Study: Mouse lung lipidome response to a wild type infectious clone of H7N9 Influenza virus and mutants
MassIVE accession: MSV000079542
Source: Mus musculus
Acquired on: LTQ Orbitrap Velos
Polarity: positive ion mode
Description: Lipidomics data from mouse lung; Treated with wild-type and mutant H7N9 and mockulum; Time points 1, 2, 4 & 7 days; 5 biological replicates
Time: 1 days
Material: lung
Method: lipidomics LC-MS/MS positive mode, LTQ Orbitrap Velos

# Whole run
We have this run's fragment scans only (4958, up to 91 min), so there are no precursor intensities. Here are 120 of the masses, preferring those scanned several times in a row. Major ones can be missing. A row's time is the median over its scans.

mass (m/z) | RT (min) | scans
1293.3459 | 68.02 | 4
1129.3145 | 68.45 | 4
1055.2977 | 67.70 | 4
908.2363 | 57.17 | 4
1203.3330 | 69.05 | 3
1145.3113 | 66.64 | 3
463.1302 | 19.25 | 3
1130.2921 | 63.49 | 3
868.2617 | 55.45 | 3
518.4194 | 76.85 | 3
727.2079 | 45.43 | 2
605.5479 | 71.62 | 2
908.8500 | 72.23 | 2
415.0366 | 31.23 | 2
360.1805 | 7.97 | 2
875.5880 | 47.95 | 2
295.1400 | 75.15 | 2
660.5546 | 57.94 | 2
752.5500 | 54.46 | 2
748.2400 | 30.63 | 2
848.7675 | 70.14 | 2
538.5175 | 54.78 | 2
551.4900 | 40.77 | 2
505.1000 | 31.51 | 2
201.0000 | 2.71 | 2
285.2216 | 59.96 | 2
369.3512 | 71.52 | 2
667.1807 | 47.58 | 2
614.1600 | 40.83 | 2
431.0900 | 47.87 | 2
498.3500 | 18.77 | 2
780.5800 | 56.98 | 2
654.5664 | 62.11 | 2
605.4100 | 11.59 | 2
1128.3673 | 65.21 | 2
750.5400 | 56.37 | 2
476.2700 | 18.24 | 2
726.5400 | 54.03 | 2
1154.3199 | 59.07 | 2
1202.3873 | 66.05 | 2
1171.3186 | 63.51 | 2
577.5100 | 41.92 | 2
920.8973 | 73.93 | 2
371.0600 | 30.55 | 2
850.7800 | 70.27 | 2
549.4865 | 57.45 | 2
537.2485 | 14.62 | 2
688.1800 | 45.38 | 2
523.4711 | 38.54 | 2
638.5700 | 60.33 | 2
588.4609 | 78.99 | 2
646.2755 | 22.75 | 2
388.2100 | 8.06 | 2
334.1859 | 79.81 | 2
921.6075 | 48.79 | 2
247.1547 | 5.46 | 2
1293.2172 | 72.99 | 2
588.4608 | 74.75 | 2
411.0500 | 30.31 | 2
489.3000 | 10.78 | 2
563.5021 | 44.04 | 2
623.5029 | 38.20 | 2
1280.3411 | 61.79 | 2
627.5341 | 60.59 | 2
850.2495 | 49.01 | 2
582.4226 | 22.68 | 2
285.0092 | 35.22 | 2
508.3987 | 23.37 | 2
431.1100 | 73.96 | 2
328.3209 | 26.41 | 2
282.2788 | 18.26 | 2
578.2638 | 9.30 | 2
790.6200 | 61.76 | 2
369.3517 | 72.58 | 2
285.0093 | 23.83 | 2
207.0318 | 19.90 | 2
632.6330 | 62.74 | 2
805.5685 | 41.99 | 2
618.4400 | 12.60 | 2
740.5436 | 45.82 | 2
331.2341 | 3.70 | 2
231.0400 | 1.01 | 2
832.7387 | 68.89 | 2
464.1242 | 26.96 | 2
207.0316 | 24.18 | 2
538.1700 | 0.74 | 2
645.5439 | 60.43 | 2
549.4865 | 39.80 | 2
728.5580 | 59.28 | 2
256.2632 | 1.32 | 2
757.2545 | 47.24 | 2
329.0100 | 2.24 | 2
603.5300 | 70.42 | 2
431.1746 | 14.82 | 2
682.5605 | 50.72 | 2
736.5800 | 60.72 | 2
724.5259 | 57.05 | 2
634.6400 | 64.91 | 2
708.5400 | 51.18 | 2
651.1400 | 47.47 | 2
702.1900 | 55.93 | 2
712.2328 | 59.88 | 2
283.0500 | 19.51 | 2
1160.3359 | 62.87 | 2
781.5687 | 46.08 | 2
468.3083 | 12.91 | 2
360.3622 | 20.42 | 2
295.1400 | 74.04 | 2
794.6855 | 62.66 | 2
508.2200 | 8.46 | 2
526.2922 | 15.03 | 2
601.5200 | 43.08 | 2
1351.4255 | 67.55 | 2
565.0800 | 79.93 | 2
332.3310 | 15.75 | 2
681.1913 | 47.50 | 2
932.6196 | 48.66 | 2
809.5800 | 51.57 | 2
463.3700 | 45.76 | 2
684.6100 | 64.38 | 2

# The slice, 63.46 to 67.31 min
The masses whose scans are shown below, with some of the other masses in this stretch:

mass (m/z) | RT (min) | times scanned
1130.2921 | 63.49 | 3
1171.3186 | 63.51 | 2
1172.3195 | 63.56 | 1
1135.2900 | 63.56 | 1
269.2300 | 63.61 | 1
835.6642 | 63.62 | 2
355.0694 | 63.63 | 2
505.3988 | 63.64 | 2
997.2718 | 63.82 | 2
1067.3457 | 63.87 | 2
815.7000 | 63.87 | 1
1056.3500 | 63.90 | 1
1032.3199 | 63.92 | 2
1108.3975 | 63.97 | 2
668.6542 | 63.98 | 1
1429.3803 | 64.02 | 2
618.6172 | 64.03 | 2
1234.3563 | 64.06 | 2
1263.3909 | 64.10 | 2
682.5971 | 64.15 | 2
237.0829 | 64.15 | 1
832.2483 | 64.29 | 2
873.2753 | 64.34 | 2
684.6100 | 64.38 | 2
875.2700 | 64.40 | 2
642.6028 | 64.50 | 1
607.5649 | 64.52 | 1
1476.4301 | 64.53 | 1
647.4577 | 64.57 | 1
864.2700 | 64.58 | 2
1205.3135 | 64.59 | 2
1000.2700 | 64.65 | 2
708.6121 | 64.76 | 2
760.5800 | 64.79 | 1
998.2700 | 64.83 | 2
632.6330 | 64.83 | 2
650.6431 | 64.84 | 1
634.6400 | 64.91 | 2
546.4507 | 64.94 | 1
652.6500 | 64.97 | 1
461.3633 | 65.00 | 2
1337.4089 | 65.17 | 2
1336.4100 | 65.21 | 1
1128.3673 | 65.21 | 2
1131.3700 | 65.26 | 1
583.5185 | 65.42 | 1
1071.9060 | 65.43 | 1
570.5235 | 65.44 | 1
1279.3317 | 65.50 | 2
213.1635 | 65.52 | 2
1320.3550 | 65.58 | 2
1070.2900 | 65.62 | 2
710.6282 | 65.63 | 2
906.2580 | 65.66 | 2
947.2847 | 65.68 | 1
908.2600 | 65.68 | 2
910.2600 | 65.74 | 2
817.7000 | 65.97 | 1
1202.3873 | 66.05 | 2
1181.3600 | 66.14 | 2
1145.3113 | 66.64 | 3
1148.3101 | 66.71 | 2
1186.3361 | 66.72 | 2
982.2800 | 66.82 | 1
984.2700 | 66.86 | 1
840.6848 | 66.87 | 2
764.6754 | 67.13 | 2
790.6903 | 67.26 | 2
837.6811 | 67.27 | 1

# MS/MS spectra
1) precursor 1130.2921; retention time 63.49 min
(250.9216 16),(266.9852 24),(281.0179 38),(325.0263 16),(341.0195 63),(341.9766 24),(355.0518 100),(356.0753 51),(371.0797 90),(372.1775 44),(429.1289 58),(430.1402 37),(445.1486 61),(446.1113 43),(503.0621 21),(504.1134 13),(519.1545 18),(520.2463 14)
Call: Reads as siloxane background ion. A better scan would help confirm this.

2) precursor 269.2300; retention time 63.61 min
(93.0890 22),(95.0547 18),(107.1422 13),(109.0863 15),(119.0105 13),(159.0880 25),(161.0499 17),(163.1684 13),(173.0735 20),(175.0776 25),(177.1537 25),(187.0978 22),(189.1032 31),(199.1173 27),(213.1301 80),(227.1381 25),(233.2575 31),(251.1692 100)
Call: No annotation.

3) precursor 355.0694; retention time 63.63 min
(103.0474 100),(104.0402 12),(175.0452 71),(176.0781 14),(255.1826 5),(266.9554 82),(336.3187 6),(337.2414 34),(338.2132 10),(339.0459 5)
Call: Reads as siloxane background ion. A better scan would help confirm this.

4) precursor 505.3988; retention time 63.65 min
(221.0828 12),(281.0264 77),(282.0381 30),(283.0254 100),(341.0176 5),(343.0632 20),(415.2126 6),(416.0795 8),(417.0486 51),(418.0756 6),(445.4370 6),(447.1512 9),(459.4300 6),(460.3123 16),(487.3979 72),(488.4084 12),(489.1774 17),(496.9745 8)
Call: Reads as siloxane background ion. A better scan would help confirm this.

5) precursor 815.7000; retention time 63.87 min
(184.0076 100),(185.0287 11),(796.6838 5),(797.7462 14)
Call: Ion formula C47H96N2O6P+; adduct and structure open. A better scan would help confirm this.

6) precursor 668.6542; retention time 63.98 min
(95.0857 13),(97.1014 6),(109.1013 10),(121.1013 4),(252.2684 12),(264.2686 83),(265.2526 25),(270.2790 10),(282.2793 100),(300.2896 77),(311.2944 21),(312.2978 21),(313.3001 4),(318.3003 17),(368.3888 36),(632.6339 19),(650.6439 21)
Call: Likely formula C42H85NO4 ([M+H]+, ion C42H86NO4+). Likely class: Sphingolipids.
Peak formulas, by exact mass:
95.0857 = C7H11+
97.1014 = C7H13+
109.1013 = C8H13+
121.1013 = C9H13+
252.2684 = C17H34N+
264.2686 = C18H34N+
265.2526 = C18H33O+
270.2790 = C17H36NO+
282.2793 = C18H36NO+
300.2896 = C18H38NO2+
311.2944 = C20H39O2+
318.3003 = C18H40NO3+
368.3888 = C24H50NO+
632.6339 = C42H82NO2+ loss of 2 H2O
650.6439 = C42H84NO3+ loss of H2O

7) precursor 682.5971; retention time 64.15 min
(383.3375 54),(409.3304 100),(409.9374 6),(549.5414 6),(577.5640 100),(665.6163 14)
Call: Ion formula C41H80NO6+; adduct and structure open. Likely class: Glycerolipids.
Peak formulas, by exact mass:
409.3304 = C25H45O4+
549.5414 = C40H69+

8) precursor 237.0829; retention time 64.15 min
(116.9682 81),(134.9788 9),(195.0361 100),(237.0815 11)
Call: Reads as inorganic or metal-containing ion.

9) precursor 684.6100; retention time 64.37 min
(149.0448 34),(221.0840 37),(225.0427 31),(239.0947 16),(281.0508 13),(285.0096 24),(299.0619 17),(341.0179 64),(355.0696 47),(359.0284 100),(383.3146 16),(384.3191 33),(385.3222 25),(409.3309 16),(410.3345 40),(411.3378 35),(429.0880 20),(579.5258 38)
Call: Not annotated.

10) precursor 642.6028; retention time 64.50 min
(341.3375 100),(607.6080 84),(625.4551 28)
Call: Tentative composition C39H80NO5+. Much of the strong signal is not assigned to this ion.

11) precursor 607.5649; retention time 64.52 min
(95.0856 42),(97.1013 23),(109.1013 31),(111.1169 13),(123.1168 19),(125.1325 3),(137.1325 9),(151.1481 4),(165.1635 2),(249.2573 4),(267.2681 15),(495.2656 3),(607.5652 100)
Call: Ion formula C39H75O4+; adduct and structure open. Likely class: Glycerolipids.
Peak formulas, by exact mass:
95.0856 = C7H11+
97.1013 = C7H13+
109.1013 = C8H13+
111.1169 = C8H15+
123.1168 = C9H15+
125.1325 = C9H17+
137.1325 = C10H17+
151.1481 = C11H19+
165.1635 = C12H21+
249.2573 = C18H33+
267.2681 = C18H35O+
607.5652 = C39H75O4+ precursor

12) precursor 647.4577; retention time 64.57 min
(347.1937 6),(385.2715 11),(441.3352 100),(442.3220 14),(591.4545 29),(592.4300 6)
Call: Tentative composition C42H64O3P+. A better scan would help confirm this.

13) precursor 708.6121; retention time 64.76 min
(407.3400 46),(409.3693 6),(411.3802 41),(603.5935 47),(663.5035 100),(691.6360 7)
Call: Ion formula C43H82NO6+; adduct and structure open. A better scan would help confirm this.

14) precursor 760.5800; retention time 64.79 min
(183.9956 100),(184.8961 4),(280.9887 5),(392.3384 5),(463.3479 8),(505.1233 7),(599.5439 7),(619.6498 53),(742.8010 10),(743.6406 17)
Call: Tentatively the lipid PC 34:1 (C42H82NO8P, [M+H]+). A better scan would help confirm this.
Peak formulas, by exact mass:
392.3384 = C21H46NO5+

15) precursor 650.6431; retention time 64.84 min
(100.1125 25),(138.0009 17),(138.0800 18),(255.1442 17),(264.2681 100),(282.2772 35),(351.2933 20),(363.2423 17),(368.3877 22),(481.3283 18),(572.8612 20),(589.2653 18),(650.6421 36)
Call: Level 3: Cer 18:1;O2/24:0 | C42H83NO3 | [M+H]+.
Peak formulas, by exact mass:
100.1125 = C6H14N+
264.2681 = C18H34N+
368.3877 = C24H50NO+
650.6421 = C42H84NO3+ precursor

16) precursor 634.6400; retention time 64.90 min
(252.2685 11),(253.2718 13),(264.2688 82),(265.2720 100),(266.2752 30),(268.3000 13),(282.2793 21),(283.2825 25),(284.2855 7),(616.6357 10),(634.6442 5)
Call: Ion formula C42H82NO2+; adduct and structure open. The selected precursor is its M+2 isotope peak.

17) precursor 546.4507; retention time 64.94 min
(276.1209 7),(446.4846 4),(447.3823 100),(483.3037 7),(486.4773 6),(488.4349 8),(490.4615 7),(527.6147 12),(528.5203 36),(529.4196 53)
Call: Tentative composition C34H60NO4+.

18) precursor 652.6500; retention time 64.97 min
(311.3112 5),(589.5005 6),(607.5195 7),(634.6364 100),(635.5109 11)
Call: Tentative composition C42H84NO3+. The selected precursor is its M+2 isotope peak.

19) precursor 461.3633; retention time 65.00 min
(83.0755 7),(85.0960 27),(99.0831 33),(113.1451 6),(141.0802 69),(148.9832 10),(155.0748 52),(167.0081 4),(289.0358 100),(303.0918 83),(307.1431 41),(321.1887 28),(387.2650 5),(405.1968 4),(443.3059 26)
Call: Ion formula C29H49O4+; adduct and structure open. A better scan would help confirm this. Much of the strong signal is not assigned to this ion.

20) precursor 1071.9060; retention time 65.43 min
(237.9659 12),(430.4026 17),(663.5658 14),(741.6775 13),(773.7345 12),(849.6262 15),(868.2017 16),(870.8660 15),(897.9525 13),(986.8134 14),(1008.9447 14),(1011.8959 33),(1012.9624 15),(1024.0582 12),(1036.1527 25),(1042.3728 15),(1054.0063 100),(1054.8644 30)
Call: Tentative composition C72H120NaO4+. Another ion of the same compound would help confirm this.

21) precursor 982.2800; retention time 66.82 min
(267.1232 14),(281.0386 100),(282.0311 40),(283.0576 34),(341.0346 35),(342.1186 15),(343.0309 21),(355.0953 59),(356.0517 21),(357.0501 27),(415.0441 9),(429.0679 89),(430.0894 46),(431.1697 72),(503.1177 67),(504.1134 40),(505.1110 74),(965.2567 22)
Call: Tentative composition C43H52NO25+.
Peak formulas, by exact mass:
267.1232 = C14H19O5+
341.0346 = C10H13O13+
342.1186 = C15H20NO8+
343.0309 = C13H11O11+
355.0953 = C23H15O4+
356.0517 = C18H12O8+•
430.0894 = C21H18O10+•
431.1697 = C23H27O8+
503.1177 = C24H23O12+
504.1134 = C23H22NO12+
505.1110 = C27H21O10+
965.2567 = C43H49O25+ loss of NH3

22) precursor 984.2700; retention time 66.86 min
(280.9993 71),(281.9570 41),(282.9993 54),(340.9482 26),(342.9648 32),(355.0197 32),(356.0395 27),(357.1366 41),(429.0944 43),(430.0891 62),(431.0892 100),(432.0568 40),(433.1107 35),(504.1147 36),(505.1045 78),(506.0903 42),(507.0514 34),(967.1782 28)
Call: Reads as siloxane background ion. A better scan would help confirm this.

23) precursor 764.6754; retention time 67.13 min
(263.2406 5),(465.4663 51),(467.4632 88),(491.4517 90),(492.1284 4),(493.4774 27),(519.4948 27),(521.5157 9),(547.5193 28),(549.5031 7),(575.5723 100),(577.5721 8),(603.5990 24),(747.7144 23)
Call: Tentative composition C47H90NO6+. A better scan would help confirm this.

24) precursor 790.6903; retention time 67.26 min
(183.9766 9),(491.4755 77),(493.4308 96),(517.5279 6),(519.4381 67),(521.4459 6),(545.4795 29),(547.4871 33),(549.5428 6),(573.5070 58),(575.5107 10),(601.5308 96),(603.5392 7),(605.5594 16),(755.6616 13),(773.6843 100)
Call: Tentative composition C49H92NO6+.

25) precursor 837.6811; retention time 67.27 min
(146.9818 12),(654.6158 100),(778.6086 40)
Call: Likely the lipid SM 42:1;O2 (C47H95N2O6P, [M+Na]+).
Peak formulas, by exact mass:
146.9818 = C2H5NaO4P+
778.6086 = C44H86NNaO6P+ loss of C3H9N

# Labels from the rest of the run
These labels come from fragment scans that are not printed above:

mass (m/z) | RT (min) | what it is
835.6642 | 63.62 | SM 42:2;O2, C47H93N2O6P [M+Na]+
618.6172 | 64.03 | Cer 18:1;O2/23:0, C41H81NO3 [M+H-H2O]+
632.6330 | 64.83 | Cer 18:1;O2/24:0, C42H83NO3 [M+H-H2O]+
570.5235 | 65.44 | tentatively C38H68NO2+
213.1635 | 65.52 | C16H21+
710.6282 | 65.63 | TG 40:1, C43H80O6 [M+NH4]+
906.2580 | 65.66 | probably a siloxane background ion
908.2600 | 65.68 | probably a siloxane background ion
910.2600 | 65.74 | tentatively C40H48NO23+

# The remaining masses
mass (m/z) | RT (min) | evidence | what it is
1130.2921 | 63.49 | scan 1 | probably a siloxane background ion
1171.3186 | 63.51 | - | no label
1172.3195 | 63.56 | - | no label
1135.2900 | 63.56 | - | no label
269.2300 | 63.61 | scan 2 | no label
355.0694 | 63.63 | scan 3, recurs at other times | probably a siloxane background ion (perhaps background, or a peak's tail)
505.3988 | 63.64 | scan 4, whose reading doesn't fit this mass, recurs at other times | no label (perhaps background, or a peak's tail)
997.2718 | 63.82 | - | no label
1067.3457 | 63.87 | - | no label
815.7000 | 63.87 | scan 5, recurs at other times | probably C47H96N2O6P+ (perhaps background, or a peak's tail)
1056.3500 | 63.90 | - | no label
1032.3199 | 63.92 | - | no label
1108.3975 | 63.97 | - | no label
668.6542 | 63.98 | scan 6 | probably C42H85NO4 [M+H]+
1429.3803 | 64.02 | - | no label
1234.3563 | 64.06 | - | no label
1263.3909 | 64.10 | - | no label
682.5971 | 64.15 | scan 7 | C41H80NO6+
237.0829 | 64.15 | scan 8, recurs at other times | probably an inorganic or metal-containing ion (perhaps background, or a peak's tail)
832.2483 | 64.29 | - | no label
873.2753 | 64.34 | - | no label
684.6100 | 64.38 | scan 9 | no label
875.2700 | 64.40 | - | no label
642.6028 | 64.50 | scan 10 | tentatively C39H80NO5+ (the spectrum may be mixed)
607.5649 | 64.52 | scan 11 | C39H75O4+
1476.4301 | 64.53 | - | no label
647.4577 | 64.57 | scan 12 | tentatively C42H64O3P+
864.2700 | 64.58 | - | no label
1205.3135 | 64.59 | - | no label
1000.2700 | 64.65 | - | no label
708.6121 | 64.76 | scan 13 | probably C43H82NO6+
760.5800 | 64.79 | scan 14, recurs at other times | tentatively PC 34:1, C42H82NO8P [M+H]+ (perhaps background, or a peak's tail)
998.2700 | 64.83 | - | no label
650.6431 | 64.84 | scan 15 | Cer 18:1;O2/24:0, C42H83NO3 [M+H]+
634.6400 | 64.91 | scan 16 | perhaps an isotope peak of C42H82NO2+
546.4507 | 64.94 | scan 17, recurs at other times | tentatively C34H60NO4+ (perhaps background, or a peak's tail)
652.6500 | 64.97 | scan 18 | perhaps an isotope peak of C42H84NO3+
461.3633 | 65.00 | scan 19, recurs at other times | probably C29H49O4+ (the spectrum may be mixed) (perhaps background, or a peak's tail)
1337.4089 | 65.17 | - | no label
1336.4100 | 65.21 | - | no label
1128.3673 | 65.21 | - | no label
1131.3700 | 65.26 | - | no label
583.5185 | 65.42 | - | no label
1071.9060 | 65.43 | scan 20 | tentatively C72H120NaO4+
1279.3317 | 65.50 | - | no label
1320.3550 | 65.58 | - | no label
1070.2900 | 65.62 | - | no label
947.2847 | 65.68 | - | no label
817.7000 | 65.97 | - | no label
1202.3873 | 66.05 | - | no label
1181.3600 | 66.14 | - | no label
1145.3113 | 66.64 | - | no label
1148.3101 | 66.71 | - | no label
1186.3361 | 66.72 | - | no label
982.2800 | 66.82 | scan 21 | tentatively C43H52NO25+
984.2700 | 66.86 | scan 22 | probably a siloxane background ion
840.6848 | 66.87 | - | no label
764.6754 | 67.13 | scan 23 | tentatively C47H90NO6+
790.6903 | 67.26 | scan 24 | tentatively C49H92NO6+
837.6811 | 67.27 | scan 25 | likely SM 42:1;O2, C47H95N2O6P [M+Na]+